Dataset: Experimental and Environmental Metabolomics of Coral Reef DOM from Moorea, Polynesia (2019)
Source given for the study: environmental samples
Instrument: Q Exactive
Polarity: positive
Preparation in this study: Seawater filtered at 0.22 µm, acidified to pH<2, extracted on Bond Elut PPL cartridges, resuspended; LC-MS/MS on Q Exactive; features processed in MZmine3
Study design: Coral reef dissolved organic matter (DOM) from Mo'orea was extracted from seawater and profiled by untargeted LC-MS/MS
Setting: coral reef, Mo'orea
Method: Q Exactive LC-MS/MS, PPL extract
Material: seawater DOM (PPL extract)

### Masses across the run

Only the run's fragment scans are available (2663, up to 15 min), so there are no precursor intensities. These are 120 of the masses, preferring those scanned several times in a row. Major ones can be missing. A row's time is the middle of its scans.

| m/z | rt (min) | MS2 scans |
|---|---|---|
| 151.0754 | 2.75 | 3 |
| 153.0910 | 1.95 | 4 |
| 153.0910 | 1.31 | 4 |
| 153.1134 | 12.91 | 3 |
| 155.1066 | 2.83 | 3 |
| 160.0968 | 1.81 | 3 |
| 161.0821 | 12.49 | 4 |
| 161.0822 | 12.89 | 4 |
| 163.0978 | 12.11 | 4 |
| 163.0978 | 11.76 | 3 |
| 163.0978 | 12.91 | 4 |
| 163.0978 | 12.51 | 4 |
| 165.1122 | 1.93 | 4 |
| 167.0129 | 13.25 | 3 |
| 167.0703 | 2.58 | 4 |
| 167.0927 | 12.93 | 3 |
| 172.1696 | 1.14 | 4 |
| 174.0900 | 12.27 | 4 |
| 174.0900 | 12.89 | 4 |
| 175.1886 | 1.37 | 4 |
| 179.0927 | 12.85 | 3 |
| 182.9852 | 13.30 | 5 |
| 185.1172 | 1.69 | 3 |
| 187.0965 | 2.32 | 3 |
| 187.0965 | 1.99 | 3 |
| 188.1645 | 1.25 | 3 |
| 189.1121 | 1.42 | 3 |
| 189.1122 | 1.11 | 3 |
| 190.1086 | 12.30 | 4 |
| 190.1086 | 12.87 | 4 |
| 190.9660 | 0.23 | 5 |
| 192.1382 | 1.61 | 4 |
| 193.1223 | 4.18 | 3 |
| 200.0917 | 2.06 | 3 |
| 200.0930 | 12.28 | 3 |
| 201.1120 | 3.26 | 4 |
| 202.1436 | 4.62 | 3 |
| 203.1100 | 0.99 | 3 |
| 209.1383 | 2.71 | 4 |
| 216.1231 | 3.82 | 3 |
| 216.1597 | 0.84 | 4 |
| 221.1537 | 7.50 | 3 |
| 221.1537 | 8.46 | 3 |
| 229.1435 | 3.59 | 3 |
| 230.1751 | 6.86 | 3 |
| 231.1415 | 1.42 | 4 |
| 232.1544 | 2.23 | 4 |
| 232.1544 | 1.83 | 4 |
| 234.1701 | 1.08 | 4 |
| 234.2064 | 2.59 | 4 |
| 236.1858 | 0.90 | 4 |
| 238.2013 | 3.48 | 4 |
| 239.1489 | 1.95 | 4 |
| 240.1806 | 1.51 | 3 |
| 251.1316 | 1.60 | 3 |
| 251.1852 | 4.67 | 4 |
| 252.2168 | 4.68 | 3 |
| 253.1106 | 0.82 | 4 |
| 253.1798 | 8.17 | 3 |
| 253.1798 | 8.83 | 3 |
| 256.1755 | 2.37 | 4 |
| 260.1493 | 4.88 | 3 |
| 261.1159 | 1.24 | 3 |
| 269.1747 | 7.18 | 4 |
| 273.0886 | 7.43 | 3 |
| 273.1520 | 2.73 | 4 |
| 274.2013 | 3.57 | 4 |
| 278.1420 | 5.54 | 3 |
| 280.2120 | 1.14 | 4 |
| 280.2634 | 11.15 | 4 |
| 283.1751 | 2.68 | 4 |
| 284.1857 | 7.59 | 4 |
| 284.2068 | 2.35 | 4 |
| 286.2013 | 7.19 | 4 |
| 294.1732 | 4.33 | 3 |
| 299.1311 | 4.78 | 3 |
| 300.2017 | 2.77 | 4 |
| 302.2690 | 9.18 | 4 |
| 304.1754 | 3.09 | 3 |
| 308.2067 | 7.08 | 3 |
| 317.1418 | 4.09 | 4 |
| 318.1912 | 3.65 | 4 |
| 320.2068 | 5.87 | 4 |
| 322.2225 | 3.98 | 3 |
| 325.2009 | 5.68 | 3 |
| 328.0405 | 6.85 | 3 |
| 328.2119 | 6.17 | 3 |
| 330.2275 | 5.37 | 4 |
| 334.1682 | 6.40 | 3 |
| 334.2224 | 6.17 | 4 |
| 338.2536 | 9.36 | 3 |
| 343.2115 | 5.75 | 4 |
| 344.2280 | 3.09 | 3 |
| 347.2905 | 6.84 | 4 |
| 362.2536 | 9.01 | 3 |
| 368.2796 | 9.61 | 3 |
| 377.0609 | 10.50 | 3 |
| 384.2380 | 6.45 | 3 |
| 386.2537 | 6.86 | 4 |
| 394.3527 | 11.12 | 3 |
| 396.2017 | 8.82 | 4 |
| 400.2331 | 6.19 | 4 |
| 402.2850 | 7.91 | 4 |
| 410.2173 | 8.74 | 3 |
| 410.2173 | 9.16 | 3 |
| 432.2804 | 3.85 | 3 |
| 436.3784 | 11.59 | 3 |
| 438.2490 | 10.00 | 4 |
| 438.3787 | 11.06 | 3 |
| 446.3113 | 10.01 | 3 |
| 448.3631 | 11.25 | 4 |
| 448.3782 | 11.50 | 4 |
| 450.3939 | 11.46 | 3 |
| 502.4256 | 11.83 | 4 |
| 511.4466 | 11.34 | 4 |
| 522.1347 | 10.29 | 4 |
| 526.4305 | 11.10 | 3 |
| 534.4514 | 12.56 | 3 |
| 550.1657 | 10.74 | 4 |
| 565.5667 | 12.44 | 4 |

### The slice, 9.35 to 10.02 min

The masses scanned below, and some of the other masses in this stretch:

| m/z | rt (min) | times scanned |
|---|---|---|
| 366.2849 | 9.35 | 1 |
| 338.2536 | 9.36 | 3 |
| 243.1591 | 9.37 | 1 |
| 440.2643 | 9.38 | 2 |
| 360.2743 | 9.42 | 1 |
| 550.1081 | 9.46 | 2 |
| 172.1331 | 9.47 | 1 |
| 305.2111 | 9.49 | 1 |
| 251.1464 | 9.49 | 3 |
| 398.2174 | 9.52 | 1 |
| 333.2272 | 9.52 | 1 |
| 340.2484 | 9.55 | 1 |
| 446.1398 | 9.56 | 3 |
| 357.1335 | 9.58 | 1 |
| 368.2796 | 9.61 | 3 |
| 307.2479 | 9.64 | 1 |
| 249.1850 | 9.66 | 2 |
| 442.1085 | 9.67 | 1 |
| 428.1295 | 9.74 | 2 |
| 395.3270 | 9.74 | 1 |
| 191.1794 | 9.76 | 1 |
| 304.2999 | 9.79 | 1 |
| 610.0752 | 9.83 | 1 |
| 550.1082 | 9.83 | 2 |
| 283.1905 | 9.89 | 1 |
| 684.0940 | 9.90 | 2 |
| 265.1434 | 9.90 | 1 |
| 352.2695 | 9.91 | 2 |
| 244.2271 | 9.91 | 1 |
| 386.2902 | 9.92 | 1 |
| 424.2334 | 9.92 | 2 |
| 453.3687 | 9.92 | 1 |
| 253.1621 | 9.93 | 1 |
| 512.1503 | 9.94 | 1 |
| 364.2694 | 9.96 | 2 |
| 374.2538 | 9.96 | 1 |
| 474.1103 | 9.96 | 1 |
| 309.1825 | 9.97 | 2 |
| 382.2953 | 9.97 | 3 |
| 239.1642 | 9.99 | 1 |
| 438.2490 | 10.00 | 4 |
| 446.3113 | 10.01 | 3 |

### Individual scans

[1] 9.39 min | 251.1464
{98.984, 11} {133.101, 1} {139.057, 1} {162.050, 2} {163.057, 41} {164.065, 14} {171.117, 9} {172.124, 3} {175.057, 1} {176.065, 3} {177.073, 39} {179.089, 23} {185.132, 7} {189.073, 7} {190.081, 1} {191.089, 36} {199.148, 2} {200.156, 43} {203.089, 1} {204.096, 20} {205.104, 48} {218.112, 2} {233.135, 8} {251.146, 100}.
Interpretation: Ion formula probably C15H23OS+.
Peaks:
m/z 251.146 C15H23OS+ precursor
m/z 233.135 C15H21S+
m/z 205.104 C13H17S+
m/z 204.096 C13H16S+•
m/z 200.156 C15H20+•
m/z 199.148 C15H19+
m/z 191.089 C12H15S+
m/z 189.073 C12H13S+
m/z 185.132 C14H17+
m/z 179.089 C11H15S+
m/z 177.073 C11H13S+
m/z 171.117 C13H15+
m/z 164.065 C10H12S+•
m/z 163.057 C10H11S+

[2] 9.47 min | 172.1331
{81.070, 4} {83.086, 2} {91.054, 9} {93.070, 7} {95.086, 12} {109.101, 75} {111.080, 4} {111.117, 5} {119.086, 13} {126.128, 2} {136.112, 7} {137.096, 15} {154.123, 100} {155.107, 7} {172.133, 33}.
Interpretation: Ion formula C9H18NO2+; adduct and structure open.
Peaks:
m/z 172.133 C9H18NO2+ precursor
m/z 155.107 C9H15O2+
m/z 154.123 C9H16NO+
m/z 137.096 C9H13O+
m/z 136.112 C9H14N+
m/z 119.086 C9H11+
m/z 111.117 C8H15+
m/z 109.101 C8H13+
m/z 95.086 C7H11+
m/z 93.070 C7H9+
m/z 91.054 C7H7+

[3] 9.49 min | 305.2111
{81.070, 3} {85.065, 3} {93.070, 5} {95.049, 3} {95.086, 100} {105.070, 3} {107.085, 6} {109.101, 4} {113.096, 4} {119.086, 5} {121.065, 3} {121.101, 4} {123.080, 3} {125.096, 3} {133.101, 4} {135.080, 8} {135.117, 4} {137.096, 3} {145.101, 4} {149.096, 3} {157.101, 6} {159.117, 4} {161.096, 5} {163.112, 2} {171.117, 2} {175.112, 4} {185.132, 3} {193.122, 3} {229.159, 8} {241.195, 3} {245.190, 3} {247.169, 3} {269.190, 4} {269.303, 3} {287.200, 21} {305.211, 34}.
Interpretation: Ion formula C19H29O3+; adduct and structure open.
Peaks:
m/z 305.211 C19H29O3+ precursor
m/z 287.200 C19H27O2+
m/z 269.190 C19H25O+
m/z 229.159 C16H21O+
m/z 175.112 C12H15O+
m/z 161.096 C11H13O+
m/z 159.117 C12H15+
m/z 157.101 C12H13+
m/z 135.117 C10H15+
m/z 135.080 C9H11O+
m/z 119.086 C9H11+
m/z 113.096 C7H13O+
m/z 107.085 C8H11+
m/z 95.086 C7H11+
m/z 93.070 C7H9+

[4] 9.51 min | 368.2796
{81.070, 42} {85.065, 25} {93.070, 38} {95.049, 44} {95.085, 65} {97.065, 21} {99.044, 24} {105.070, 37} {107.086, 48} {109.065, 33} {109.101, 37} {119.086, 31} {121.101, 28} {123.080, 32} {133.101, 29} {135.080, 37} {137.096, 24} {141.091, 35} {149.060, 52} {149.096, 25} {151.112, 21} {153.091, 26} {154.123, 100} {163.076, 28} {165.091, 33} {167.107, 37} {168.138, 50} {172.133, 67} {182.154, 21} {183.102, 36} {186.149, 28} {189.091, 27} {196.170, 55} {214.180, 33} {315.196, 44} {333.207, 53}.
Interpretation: Ion formula C21H38NO4+; adduct and structure open.
Peaks:
m/z 214.180 C12H24NO2+
m/z 196.170 C12H22NO+
m/z 189.091 C12H13O2+
m/z 186.149 C10H20NO2+
m/z 183.102 C10H15O3+
m/z 182.154 C11H20NO+
m/z 172.133 C9H18NO2+
m/z 168.138 C10H18NO+
m/z 167.107 C10H15O2+
m/z 165.091 C10H13O2+
m/z 163.076 C10H11O2+
m/z 154.123 C9H16NO+
m/z 153.091 C9H13O2+
m/z 151.112 C10H15O+
m/z 149.096 C10H13O+
m/z 149.060 C9H9O2+
m/z 141.091 C8H13O2+
m/z 137.096 C9H13O+
m/z 135.080 C9H11O+
m/z 119.086 C9H11+
m/z 109.101 C8H13+
m/z 109.065 C7H9O+
m/z 107.086 C8H11+
m/z 105.070 C8H9+
m/z 99.044 C5H7O2+
m/z 97.065 C6H9O+
m/z 95.085 C7H11+
m/z 95.049 C6H7O+
m/z 93.070 C7H9+
m/z 85.065 C5H9O+
m/z 81.070 C6H9+

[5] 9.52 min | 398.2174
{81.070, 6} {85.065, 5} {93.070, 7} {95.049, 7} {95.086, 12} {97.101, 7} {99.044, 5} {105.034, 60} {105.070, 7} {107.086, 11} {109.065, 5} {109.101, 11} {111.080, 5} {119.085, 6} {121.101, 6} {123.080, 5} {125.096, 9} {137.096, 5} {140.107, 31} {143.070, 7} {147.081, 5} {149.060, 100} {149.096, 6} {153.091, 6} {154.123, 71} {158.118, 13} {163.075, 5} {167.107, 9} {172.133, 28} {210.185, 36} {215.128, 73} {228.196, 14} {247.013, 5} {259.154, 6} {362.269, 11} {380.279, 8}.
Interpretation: Ion formula C20H32NO7+; adduct and structure open.
Peaks:
m/z 259.154 C13H23O5+
m/z 228.196 C13H26NO2+
m/z 215.128 C11H19O4+
m/z 210.185 C13H24NO+
m/z 172.133 C9H18NO2+
m/z 167.107 C10H15O2+
m/z 163.075 C10H11O2+
m/z 158.118 C8H16NO2+
m/z 154.123 C9H16NO+
m/z 153.091 C9H13O2+
m/z 149.096 C10H13O+
m/z 149.060 C9H9O2+
m/z 147.081 C10H11O+
m/z 143.070 C7H11O3+
m/z 137.096 C9H13O+
m/z 125.096 C8H13O+
m/z 119.085 C9H11+
m/z 111.080 C7H11O+
m/z 109.101 C8H13+
m/z 109.065 C7H9O+
m/z 107.086 C8H11+
m/z 105.070 C8H9+
m/z 105.034 C7H5O+
m/z 99.044 C5H7O2+
m/z 97.101 C7H13+
m/z 95.086 C7H11+
m/z 95.049 C6H7O+
m/z 93.070 C7H9+
m/z 85.065 C5H9O+
m/z 81.070 C6H9+

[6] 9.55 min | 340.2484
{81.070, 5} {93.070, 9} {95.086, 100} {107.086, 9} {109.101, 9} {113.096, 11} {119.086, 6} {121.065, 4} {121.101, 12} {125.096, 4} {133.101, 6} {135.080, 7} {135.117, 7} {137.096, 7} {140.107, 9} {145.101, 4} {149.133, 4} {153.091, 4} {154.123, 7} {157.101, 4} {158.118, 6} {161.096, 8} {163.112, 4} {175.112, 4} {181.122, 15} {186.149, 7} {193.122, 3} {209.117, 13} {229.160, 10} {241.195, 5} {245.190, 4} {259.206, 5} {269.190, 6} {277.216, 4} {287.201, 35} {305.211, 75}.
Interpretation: C19H34NO4+; most likely C19H30O4 as [M+NH4]+. No structure assigned.
Peaks:
m/z 305.211 C19H29O3+
m/z 287.201 C19H27O2+
m/z 277.216 C18H29O2+
m/z 269.190 C19H25O+
m/z 259.206 C18H27O+
m/z 241.195 C18H25+
m/z 209.117 C12H17O3+
m/z 186.149 C10H20NO2+
m/z 181.122 C11H17O2+
m/z 175.112 C12H15O+
m/z 163.112 C11H15O+
m/z 161.096 C11H13O+
m/z 158.118 C8H16NO2+
m/z 154.123 C9H16NO+
m/z 145.101 C11H13+
m/z 137.096 C9H13O+
m/z 135.117 C10H15+
m/z 135.080 C9H11O+
m/z 121.065 C8H9O+
m/z 119.086 C9H11+
m/z 113.096 C7H13O+
m/z 109.101 C8H13+
m/z 107.086 C8H11+
m/z 95.086 C7H11+
m/z 93.070 C7H9+
m/z 81.070 C6H9+

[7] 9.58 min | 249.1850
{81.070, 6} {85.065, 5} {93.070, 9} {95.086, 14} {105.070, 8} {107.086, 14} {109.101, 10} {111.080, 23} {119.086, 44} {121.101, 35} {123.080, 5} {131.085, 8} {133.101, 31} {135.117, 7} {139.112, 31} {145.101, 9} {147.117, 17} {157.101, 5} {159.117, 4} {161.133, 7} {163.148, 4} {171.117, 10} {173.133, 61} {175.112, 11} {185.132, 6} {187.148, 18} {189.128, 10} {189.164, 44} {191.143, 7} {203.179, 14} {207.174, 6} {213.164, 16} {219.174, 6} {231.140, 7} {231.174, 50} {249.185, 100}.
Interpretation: Ion formula C16H25O2+; adduct and structure open.
Peaks:
m/z 249.185 C16H25O2+ precursor
m/z 231.174 C16H23O+
m/z 219.174 C15H23O+
m/z 213.164 C16H21+
m/z 207.174 C14H23O+
m/z 203.179 C15H23+
m/z 191.143 C13H19O+
m/z 189.164 C14H21+
m/z 189.128 C13H17O+
m/z 187.148 C14H19+
m/z 185.132 C14H17+
m/z 175.112 C12H15O+
m/z 173.133 C13H17+
m/z 171.117 C13H15+
m/z 163.148 C12H19+
m/z 161.133 C12H17+
m/z 159.117 C12H15+
m/z 147.117 C11H15+
m/z 145.101 C11H13+
m/z 139.112 C9H15O+
m/z 135.117 C10H15+
m/z 131.085 C10H11+
m/z 119.086 C9H11+
m/z 111.080 C7H11O+
m/z 109.101 C8H13+
m/z 107.086 C8H11+
m/z 105.070 C8H9+
m/z 95.086 C7H11+
m/z 93.070 C7H9+
m/z 85.065 C5H9O+
m/z 81.070 C6H9+

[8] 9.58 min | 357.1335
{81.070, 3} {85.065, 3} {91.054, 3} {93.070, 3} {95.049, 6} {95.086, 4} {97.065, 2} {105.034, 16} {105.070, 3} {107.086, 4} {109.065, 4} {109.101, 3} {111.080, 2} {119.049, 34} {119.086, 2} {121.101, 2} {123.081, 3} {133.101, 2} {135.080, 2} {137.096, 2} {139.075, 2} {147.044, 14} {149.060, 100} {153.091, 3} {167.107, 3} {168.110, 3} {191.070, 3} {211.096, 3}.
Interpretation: C20H21O6+; most likely C20H20O6 as [M+H]+. No structure assigned.
Peaks:
m/z 149.060 C9H9O2+
m/z 147.044 C9H7O2+
m/z 119.049 C8H7O+
m/z 105.034 C7H5O+
m/z 95.049 C6H7O+

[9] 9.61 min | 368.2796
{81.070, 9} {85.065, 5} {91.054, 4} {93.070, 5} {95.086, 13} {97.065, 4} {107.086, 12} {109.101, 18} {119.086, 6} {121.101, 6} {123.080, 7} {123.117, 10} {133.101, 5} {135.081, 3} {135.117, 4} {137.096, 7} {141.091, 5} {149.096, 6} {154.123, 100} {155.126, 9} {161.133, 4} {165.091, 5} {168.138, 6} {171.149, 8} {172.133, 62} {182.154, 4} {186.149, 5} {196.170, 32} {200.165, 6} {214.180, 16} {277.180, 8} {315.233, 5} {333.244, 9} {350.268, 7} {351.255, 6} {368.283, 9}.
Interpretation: Ion formula C21H38NO4+; adduct and structure open.
Peaks:
m/z 368.283 C21H38NO4+ precursor
m/z 350.268 C21H36NO3+
m/z 315.233 C21H31O2+
m/z 214.180 C12H24NO2+
m/z 200.165 C11H22NO2+
m/z 196.170 C12H22NO+
m/z 186.149 C10H20NO2+
m/z 172.133 C9H18NO2+
m/z 168.138 C10H18NO+
m/z 165.091 C10H13O2+
m/z 154.123 C9H16NO+
m/z 149.096 C10H13O+
m/z 141.091 C8H13O2+
m/z 137.096 C9H13O+
m/z 123.117 C9H15+
m/z 119.086 C9H11+
m/z 109.101 C8H13+
m/z 107.086 C8H11+
m/z 97.065 C6H9O+
m/z 95.086 C7H11+
m/z 93.070 C7H9+
m/z 91.054 C7H7+
m/z 85.065 C5H9O+
m/z 81.070 C6H9+

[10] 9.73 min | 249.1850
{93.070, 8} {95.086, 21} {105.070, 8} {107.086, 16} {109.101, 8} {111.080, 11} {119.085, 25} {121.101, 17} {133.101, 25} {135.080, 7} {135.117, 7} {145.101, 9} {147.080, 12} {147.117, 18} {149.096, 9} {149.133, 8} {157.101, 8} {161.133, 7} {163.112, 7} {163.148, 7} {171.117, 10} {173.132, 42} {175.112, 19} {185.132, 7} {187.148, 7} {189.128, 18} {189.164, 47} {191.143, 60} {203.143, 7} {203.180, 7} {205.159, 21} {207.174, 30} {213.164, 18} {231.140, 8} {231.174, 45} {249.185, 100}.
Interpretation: Ion formula C16H25O2+; adduct and structure open.
Peaks:
m/z 249.185 C16H25O2+ precursor
m/z 231.174 C16H23O+
m/z 213.164 C16H21+
m/z 207.174 C14H23O+
m/z 205.159 C14H21O+
m/z 203.180 C15H23+
m/z 203.143 C14H19O+
m/z 191.143 C13H19O+
m/z 189.164 C14H21+
m/z 189.128 C13H17O+
m/z 187.148 C14H19+
m/z 185.132 C14H17+
m/z 175.112 C12H15O+
m/z 173.132 C13H17+
m/z 171.117 C13H15+
m/z 163.148 C12H19+
m/z 163.112 C11H15O+
m/z 161.133 C12H17+
m/z 149.133 C11H17+
m/z 149.096 C10H13O+
m/z 147.117 C11H15+
m/z 147.080 C10H11O+
m/z 145.101 C11H13+
m/z 135.117 C10H15+
m/z 135.080 C9H11O+
m/z 119.085 C9H11+
m/z 111.080 C7H11O+
m/z 109.101 C8H13+
m/z 107.086 C8H11+
m/z 105.070 C8H9+
m/z 95.086 C7H11+
m/z 93.070 C7H9+

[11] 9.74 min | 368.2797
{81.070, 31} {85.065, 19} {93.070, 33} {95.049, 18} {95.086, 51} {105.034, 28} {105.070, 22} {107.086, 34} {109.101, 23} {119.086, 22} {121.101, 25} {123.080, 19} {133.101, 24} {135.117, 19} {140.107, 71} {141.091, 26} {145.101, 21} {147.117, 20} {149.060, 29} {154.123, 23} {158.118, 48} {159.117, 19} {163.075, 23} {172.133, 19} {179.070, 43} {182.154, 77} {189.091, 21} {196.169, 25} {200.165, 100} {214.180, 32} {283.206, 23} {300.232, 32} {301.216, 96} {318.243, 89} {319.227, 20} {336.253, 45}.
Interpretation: Ion formula C21H38NO4+; adduct and structure open.
Peaks:
m/z 336.253 C20H34NO3+
m/z 319.227 C20H31O3+
m/z 318.243 C20H32NO2+
m/z 301.216 C20H29O2+
m/z 300.232 C20H30NO+
m/z 283.206 C20H27O+
m/z 214.180 C12H24NO2+
m/z 200.165 C11H22NO2+
m/z 196.169 C12H22NO+
m/z 189.091 C12H13O2+
m/z 182.154 C11H20NO+
m/z 179.070 C10H11O3+
m/z 172.133 C9H18NO2+
m/z 163.075 C10H11O2+
m/z 159.117 C12H15+
m/z 158.118 C8H16NO2+
m/z 154.123 C9H16NO+
m/z 149.060 C9H9O2+
m/z 147.117 C11H15+
m/z 145.101 C11H13+
m/z 141.091 C8H13O2+
m/z 140.107 C8H14NO+
m/z 135.117 C10H15+
m/z 119.086 C9H11+
m/z 109.101 C8H13+
m/z 107.086 C8H11+
m/z 105.070 C8H9+
m/z 105.034 C7H5O+
m/z 95.086 C7H11+
m/z 95.049 C6H7O+
m/z 93.070 C7H9+
m/z 85.065 C5H9O+
m/z 81.070 C6H9+

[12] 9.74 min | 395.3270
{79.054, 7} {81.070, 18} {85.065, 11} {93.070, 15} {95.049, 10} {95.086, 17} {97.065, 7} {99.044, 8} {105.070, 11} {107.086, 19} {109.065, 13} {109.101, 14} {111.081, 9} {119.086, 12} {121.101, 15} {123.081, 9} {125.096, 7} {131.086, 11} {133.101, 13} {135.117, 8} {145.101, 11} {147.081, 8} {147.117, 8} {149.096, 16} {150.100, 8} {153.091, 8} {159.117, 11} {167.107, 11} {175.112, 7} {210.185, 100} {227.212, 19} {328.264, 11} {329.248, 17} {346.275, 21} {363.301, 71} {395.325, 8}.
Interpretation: C23H43N2O3+; most likely C23H42N2O3 as [M+H]+. No structure assigned.
Peaks:
m/z 395.325 C23H43N2O3+ precursor
m/z 363.301 C22H39N2O2+
m/z 346.275 C22H36NO2+
m/z 328.264 C22H34NO+
m/z 227.212 C13H27N2O+
m/z 210.185 C13H24NO+
m/z 175.112 C12H15O+
m/z 167.107 C10H15O2+
m/z 159.117 C12H15+
m/z 153.091 C9H13O2+
m/z 149.096 C10H13O+
m/z 147.117 C11H15+
m/z 147.081 C10H11O+
m/z 145.101 C11H13+
m/z 135.117 C10H15+
m/z 131.086 C10H11+
m/z 125.096 C8H13O+
m/z 119.086 C9H11+
m/z 111.081 C7H11O+
m/z 109.101 C8H13+
m/z 109.065 C7H9O+
m/z 107.086 C8H11+
m/z 105.070 C8H9+
m/z 99.044 C5H7O2+
m/z 97.065 C6H9O+
m/z 95.086 C7H11+
m/z 95.049 C6H7O+
m/z 93.070 C7H9+
m/z 85.065 C5H9O+
m/z 81.070 C6H9+
m/z 79.054 C6H7+

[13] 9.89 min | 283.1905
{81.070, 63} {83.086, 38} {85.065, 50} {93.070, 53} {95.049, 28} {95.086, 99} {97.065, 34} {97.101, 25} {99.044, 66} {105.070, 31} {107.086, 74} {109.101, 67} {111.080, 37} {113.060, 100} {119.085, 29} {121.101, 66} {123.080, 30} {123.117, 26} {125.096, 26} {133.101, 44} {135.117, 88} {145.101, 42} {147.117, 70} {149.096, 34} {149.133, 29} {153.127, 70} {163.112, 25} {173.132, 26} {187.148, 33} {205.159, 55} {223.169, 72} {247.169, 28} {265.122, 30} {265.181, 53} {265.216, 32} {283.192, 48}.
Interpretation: Ion formula C16H27O4+; adduct and structure open.
Peaks:
m/z 283.192 C16H27O4+ precursor
m/z 265.181 C16H25O3+
m/z 247.169 C16H23O2+
m/z 223.169 C14H23O2+
m/z 205.159 C14H21O+
m/z 187.148 C14H19+
m/z 173.132 C13H17+
m/z 163.112 C11H15O+
m/z 153.127 C10H17O+
m/z 149.133 C11H17+
m/z 149.096 C10H13O+
m/z 147.117 C11H15+
m/z 145.101 C11H13+
m/z 135.117 C10H15+
m/z 125.096 C8H13O+
m/z 123.117 C9H15+
m/z 119.085 C9H11+
m/z 113.060 C6H9O2+
m/z 111.080 C7H11O+
m/z 109.101 C8H13+
m/z 107.086 C8H11+
m/z 105.070 C8H9+
m/z 99.044 C5H7O2+
m/z 97.101 C7H13+
m/z 97.065 C6H9O+
m/z 95.086 C7H11+
m/z 95.049 C6H7O+
m/z 93.070 C7H9+
m/z 85.065 C5H9O+
m/z 83.086 C6H11+
m/z 81.070 C6H9+

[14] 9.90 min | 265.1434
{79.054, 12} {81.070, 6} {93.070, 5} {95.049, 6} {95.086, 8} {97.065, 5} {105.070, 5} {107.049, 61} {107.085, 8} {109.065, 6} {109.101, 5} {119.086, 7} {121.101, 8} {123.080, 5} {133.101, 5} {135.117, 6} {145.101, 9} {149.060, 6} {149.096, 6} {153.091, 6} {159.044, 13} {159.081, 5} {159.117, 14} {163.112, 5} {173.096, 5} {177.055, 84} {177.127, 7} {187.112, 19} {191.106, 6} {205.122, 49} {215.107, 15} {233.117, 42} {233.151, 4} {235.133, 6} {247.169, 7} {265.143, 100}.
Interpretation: Ion formula C15H21O4+; adduct and structure open.
Peaks:
m/z 265.143 C15H21O4+ precursor
m/z 235.133 C14H19O3+
m/z 233.117 C14H17O3+
m/z 215.107 C14H15O2+
m/z 205.122 C13H17O2+
m/z 191.106 C12H15O2+
m/z 187.112 C13H15O+
m/z 177.127 C12H17O+
m/z 177.055 C10H9O3+
m/z 173.096 C12H13O+
m/z 163.112 C11H15O+
m/z 159.117 C12H15+
m/z 159.081 C11H11O+
m/z 153.091 C9H13O2+
m/z 149.096 C10H13O+
m/z 149.060 C9H9O2+
m/z 145.101 C11H13+
m/z 135.117 C10H15+
m/z 119.086 C9H11+
m/z 109.101 C8H13+
m/z 109.065 C7H9O+
m/z 107.085 C8H11+
m/z 107.049 C7H7O+
m/z 105.070 C8H9+
m/z 97.065 C6H9O+
m/z 95.086 C7H11+
m/z 95.049 C6H7O+
m/z 93.070 C7H9+
m/z 81.070 C6H9+
m/z 79.054 C6H7+

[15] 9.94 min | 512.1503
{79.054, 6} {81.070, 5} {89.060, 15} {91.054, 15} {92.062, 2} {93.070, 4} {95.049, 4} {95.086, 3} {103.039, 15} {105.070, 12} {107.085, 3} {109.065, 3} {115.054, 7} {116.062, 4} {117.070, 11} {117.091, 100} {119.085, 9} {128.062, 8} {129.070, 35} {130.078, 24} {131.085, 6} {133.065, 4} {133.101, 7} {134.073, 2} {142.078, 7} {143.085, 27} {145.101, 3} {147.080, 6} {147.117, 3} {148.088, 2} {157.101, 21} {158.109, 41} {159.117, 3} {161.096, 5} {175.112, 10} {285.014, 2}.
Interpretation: Small ions: 157.101 C12H13+, 143.085 C11H11+, 131.085 C10H11+, 129.070 C10H9+, 119.085 C9H11+, 117.091 C6H13O2+, 117.070 C9H9+, 115.054 C9H7+, 105.070 C8H9+, 103.039 C4H7O3+, 91.054 C7H7+, 89.060 C4H9O2+, 79.054 C6H7+. Possible markers: 91.054 (benzyl or tropylium), 89.060 (polyethylene glycol unit). Formula: undetermined. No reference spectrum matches.

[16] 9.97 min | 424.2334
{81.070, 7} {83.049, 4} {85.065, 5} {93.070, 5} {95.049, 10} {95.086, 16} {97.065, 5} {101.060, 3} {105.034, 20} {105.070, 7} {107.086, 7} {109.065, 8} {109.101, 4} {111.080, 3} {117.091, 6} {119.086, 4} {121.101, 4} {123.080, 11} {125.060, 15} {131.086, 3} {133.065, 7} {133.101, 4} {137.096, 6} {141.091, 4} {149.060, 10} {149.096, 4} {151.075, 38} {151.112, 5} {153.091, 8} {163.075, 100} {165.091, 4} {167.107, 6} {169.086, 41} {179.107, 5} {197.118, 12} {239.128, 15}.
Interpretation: C22H34NO7+; most likely C22H30O7 as [M+NH4]+. No structure assigned.
Peaks:
m/z 239.128 C13H19O4+
m/z 197.118 C11H17O3+
m/z 179.107 C11H15O2+
m/z 169.086 C9H13O3+
m/z 167.107 C10H15O2+
m/z 163.075 C10H11O2+
m/z 153.091 C9H13O2+
m/z 151.112 C10H15O+
m/z 151.075 C9H11O2+
m/z 149.060 C9H9O2+
m/z 137.096 C9H13O+
m/z 133.065 C9H9O+
m/z 125.060 C7H9O2+
m/z 117.091 C6H13O2+
m/z 109.101 C8H13+
m/z 109.065 C7H9O+
m/z 107.086 C8H11+
m/z 105.070 C8H9+
m/z 105.034 C7H5O+
m/z 97.065 C6H9O+
m/z 95.086 C7H11+
m/z 95.049 C6H7O+
m/z 93.070 C7H9+
m/z 85.065 C5H9O+
m/z 81.070 C6H9+

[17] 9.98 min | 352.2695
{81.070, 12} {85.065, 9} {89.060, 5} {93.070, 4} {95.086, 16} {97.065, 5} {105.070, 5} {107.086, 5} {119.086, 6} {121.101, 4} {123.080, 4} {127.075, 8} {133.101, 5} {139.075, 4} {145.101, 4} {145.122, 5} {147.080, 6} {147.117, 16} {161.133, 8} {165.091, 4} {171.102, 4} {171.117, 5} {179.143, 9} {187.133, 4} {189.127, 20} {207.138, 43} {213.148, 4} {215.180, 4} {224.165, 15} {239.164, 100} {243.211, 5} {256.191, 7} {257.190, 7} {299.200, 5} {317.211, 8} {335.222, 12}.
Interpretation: Ion formula probably C17H38NO6+. Another ion of the same compound would help confirm this.
Peaks:
m/z 256.191 C14H26NO3+
m/z 239.164 C14H23O3+
m/z 189.127 C13H17O+
m/z 179.143 C12H19O+
m/z 171.117 C13H15+
m/z 171.102 C9H15O3+
m/z 161.133 C12H17+
m/z 147.117 C11H15+
m/z 147.080 C10H11O+
m/z 145.122 C8H17O2+
m/z 145.101 C11H13+
m/z 127.075 C7H11O2+
m/z 119.086 C9H11+
m/z 107.086 C8H11+
m/z 105.070 C8H9+
m/z 97.065 C6H9O+
m/z 95.086 C7H11+
m/z 89.060 C4H9O2+
m/z 85.065 C5H9O+
m/z 81.070 C6H9+

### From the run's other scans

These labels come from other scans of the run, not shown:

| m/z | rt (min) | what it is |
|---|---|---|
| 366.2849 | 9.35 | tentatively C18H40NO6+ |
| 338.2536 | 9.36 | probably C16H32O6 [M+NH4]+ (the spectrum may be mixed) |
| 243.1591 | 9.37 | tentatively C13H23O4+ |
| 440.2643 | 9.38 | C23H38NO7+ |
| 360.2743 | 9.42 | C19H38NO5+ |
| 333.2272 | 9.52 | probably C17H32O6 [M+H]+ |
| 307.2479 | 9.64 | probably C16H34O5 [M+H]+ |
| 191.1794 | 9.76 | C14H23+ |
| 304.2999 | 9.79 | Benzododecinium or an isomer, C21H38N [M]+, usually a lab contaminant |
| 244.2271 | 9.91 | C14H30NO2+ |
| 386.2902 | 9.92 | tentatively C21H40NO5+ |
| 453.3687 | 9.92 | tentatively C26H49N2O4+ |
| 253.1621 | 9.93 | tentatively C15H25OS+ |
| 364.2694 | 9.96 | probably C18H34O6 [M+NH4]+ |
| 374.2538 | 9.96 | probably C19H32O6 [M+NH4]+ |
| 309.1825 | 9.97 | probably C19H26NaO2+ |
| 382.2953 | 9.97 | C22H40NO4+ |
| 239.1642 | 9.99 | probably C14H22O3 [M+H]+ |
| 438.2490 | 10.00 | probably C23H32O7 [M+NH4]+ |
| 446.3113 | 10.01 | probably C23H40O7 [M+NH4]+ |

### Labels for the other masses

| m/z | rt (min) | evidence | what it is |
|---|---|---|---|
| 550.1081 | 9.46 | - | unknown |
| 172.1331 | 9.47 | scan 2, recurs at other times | C9H18NO2+ (perhaps background, or a peak's tail) |
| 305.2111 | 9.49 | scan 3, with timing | probably [M+H-H2O]+ of the molecule that gives 340.2484 (C19H30O4) |
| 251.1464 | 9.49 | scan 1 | tentatively C15H23OS+ |
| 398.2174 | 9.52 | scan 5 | C20H32NO7+ |
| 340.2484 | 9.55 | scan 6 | probably C19H30O4 [M+NH4]+ |
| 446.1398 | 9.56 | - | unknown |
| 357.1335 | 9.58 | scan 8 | probably C20H20O6 [M+H]+ |
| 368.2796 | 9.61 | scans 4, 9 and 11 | C21H38NO4+ |
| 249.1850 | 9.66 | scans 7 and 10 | C16H25O2+ |
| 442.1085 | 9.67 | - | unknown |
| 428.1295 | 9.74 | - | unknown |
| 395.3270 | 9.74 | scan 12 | probably C23H42N2O3 [M+H]+ |
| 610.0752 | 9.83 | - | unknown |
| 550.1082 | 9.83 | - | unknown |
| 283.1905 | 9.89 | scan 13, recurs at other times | C16H27O4+ (perhaps background, or a peak's tail) |
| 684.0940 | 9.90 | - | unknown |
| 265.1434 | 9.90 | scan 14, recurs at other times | C15H21O4+ (perhaps background, or a peak's tail) |
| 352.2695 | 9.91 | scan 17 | tentatively C17H38NO6+ |
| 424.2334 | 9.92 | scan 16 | probably C22H30O7 [M+NH4]+ |
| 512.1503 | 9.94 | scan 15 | unknown |
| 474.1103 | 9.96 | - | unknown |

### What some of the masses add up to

- At 9.55 min, 2 masses probably come from one molecule, C19H30O4: 340.2484 [M+NH4]+ and 305.2111 [M+H-H2O]+.